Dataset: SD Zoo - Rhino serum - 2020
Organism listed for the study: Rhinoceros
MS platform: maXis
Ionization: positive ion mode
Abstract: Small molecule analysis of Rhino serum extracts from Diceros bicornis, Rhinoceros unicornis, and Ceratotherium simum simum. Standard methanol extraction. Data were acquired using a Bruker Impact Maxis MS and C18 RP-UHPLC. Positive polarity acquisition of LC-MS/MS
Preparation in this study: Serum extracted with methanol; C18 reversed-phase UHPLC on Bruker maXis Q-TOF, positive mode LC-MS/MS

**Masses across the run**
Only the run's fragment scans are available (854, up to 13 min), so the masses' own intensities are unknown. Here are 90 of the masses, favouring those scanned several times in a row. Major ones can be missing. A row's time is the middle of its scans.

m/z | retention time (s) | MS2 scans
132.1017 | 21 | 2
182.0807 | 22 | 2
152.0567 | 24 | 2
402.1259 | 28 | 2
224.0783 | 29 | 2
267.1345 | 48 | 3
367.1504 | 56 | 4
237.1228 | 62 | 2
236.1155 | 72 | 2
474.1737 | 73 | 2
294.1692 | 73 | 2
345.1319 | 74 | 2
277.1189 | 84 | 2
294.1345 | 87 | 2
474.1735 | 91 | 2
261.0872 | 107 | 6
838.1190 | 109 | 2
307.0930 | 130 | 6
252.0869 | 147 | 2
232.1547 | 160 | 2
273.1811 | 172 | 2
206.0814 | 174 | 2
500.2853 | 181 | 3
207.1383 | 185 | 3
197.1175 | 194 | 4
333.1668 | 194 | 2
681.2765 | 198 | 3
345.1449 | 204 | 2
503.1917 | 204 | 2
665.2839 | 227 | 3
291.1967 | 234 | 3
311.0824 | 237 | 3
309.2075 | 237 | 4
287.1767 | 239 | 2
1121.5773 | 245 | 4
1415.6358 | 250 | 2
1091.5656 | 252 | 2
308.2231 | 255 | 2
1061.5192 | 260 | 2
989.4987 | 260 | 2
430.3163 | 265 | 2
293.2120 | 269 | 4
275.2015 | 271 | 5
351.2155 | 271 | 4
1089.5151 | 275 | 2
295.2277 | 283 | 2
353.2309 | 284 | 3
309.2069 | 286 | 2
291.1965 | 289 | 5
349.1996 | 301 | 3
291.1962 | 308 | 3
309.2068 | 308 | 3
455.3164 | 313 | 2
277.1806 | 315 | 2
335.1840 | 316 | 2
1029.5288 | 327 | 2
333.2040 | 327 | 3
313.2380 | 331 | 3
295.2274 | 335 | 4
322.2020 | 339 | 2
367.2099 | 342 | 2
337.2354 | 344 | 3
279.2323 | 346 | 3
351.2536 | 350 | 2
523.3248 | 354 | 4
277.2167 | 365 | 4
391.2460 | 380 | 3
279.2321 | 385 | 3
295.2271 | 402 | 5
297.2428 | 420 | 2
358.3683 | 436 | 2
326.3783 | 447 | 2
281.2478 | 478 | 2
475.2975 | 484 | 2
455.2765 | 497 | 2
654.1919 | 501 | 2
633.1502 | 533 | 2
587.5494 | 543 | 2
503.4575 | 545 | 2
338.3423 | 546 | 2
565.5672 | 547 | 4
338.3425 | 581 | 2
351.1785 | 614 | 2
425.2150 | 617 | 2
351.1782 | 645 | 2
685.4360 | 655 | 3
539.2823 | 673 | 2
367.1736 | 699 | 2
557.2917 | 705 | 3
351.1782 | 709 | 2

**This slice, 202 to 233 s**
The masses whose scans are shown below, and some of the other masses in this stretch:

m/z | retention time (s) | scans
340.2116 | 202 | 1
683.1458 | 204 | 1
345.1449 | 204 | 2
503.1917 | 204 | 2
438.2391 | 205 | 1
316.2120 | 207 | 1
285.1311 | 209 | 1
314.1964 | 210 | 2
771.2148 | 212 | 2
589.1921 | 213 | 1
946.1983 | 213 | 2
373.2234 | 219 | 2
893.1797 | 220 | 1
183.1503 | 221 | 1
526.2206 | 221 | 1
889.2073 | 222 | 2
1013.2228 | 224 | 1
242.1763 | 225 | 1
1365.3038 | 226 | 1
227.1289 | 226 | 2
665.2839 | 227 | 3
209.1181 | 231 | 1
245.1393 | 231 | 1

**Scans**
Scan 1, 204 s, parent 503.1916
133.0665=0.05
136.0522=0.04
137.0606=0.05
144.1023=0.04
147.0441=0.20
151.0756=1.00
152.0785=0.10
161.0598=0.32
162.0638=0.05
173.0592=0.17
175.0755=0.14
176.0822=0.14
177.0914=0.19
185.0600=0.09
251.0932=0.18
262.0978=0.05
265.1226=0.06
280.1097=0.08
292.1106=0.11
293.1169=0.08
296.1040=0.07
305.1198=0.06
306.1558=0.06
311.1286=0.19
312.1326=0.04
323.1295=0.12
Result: The ion is C26H31O10+.

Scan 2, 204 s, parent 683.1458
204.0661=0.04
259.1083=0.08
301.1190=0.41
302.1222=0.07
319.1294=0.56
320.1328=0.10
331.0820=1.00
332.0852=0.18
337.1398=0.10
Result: The ion is C29H31O19+.

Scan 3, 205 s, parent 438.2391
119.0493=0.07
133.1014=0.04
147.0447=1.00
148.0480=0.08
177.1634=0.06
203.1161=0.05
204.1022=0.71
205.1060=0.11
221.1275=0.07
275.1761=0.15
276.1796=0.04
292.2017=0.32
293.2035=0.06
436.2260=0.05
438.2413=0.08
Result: Tentative: Dicoumaroyl Spermidine (C25H31N3O4, [M+H]+), O=C(C=Cc1ccc(O)cc1)NCCCCNCCCNC(=O)C=Cc1ccc(O)cc1, or a close isomer.

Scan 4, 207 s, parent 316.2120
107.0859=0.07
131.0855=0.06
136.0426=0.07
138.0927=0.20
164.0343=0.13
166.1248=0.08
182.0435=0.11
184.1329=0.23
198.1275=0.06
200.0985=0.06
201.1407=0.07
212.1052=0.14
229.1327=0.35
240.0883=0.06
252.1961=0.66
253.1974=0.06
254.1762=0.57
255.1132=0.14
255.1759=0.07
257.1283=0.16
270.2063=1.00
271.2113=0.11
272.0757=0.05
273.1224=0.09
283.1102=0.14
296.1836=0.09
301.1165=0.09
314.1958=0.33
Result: Best ion formula, uncertain: C16H30NO5+.

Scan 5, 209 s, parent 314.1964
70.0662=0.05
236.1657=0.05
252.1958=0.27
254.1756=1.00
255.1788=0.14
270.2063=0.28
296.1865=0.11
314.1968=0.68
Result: Best ion formula, uncertain: C16H28NO5+. This scan alone may not settle the call.

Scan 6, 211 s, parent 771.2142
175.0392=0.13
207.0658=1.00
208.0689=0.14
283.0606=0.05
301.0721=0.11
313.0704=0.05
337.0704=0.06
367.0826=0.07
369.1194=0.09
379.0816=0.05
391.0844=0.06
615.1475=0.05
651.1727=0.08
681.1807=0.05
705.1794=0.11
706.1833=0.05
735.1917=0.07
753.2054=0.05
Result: The ion is C37H39O18+.

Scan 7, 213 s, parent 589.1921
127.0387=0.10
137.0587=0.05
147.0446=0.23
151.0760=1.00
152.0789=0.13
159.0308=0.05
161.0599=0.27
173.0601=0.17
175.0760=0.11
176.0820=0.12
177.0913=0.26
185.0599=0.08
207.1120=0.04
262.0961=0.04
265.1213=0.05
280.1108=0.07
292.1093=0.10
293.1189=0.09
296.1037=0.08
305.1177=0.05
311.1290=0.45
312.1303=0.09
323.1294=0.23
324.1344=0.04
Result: Best ion formula, uncertain: C29H33O13+.

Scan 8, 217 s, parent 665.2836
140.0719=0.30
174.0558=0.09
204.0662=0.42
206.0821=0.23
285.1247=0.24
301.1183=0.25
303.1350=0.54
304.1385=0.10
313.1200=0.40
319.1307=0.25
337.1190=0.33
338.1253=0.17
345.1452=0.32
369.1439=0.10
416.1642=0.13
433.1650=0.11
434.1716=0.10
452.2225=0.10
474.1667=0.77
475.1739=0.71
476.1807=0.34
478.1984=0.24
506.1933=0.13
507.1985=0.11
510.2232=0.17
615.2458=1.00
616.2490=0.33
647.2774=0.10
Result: Ion C34H41N4O10+, likely [M+H]+ of C34H40N4O10; structure open. Class: Tetrapyrroles and derivatives.

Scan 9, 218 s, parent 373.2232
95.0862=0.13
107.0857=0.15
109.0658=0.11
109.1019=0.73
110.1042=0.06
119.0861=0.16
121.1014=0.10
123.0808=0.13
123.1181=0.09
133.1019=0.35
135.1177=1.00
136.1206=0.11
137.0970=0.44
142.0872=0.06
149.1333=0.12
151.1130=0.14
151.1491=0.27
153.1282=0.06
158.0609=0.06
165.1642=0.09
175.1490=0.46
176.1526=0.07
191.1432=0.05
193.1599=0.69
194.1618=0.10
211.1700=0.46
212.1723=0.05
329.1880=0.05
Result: Ion C19H33O7+, likely [M+H]+ of C19H32O7; structure open. Class: Fatty Acyls.
Candidates for C19H32O7 [M+H]+, with the chance of each:
- CC1=CC(=O)CC(C)(C)C1CCC(C)OC1OC(CO)C(O)C(O)C1O 12%
- none of these 88%

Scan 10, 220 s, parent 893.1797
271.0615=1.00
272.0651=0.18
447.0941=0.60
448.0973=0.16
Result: The ion is C42H37O22+.

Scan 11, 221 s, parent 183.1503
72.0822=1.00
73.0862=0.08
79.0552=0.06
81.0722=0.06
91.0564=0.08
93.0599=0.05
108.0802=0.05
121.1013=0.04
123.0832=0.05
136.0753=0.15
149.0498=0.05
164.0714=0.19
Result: Best ion formula, uncertain: C10H19N2O+. The call may need more than this one scan.

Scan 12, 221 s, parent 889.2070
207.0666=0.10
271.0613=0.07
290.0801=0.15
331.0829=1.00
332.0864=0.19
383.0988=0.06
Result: [M+H]+ of C40H40O23; a weak lead is Tricin 7-[sinapoyl-(->2)-glucuronyl-(1->2)-glucuronide], COc1cc(C=CC(=O)OC2C(OC3C(Oc4cc(O)c5c(=O)cc(-c6cc(OC)c(O)c(OC)c6)oc5c4)OC(C(=O)O)C(O)C3O)OC(C(=O)O)C(O)C2O)cc(OC)c1O or something close to it.

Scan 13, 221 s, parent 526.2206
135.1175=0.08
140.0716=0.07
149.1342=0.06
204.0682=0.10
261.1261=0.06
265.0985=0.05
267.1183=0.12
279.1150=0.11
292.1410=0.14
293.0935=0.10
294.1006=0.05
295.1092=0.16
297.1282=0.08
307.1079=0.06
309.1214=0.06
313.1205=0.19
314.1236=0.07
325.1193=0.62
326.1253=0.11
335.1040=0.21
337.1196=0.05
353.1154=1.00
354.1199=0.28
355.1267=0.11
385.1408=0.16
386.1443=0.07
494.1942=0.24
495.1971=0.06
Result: Best ion formula, uncertain: C27H32N3O8+.

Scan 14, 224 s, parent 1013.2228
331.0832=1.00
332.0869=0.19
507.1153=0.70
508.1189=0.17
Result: The ion is C46H45O26+.

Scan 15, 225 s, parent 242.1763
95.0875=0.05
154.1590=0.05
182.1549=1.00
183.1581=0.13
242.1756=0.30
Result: Ion C13H24NO3+, likely [M+H]+ of C13H23NO3; structure open.

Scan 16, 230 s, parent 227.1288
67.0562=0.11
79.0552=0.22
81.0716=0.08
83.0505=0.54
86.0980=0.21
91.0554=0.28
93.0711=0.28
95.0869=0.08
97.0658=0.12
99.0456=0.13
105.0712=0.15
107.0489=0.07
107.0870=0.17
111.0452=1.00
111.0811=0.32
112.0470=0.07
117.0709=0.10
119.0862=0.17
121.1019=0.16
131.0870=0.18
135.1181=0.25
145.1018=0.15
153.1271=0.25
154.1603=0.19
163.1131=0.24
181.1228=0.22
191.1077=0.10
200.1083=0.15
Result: Mass differences fit 2 H2O to 191.1077, CH2O2 to 181.1228, CH2O2 + H2O to 163.1131. Small ions: 135.1181 C10H15+, 111.0452 C6H7O2+, 93.0711 C7H9+, 91.0554 C7H7+, 83.0505 C5H7O+.

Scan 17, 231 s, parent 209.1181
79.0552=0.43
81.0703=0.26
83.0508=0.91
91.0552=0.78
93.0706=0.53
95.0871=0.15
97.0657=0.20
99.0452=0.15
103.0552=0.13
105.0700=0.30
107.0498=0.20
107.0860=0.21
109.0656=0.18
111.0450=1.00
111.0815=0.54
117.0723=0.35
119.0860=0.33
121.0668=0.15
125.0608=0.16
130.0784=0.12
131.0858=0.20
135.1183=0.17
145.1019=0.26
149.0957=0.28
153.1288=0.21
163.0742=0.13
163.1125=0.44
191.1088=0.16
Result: The ion is C12H17O3+.

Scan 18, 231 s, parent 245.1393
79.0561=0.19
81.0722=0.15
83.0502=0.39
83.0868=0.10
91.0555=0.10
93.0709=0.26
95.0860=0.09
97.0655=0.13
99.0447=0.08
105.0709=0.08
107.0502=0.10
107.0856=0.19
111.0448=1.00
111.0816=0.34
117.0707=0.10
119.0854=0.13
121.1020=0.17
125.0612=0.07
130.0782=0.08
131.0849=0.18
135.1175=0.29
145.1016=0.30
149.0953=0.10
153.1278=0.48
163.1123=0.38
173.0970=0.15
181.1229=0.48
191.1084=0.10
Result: Ion C12H21O5+, likely [M+H]+ of C12H20O5; structure open.
Candidates for C12H20O5 [M+H]+, with the chance of each:
- 4-Oxododecanedioic acid, O=C(O)CCCCCCCC(=O)CCC(=O)O 18%
- none of these 82%

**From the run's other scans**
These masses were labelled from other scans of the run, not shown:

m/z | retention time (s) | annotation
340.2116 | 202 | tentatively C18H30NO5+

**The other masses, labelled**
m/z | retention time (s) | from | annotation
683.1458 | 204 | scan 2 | probably C29H31O19+
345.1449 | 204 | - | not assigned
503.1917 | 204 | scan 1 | C26H31O10+
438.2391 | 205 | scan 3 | tentatively Dicoumaroyl Spermidine or an isomer, C25H31N3O4 [M+H]+
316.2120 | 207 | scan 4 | tentatively C16H30NO5+
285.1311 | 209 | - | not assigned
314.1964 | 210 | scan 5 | tentatively C16H28NO5+
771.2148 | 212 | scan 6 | C37H39O18+
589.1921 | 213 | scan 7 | tentatively C29H33O13+
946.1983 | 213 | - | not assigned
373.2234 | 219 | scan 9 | probably C19H32O7 [M+H]+
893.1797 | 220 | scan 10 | C42H37O22+
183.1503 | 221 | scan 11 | tentatively C10H19N2O+
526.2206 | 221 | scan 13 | tentatively C27H32N3O8+
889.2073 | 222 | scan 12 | tentatively Tricin 7-[sinapoyl-(->2)-glucuronyl-(1->2)-glucuronide] or an isomer, C40H40O23 [M+H]+
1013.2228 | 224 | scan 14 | C46H45O26+
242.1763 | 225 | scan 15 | probably C13H23NO3 [M+H]+
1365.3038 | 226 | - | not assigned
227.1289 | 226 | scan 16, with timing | probably [M+H-H2O]+ of the molecule that gives 245.1393 (C12H20O5)
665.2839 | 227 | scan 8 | probably C34H40N4O10 [M+H]+
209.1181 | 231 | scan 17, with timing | probably [M+H-2H2O]+ of the molecule that gives 245.1393 (C12H20O5)
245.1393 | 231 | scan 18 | probably C12H20O5 [M+H]+

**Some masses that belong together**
- At 231 s, 3 masses probably come from one molecule, C12H20O5: 245.1393 [M+H]+, 227.1289 [M+H-H2O]+ and 209.1181 [M+H-2H2O]+.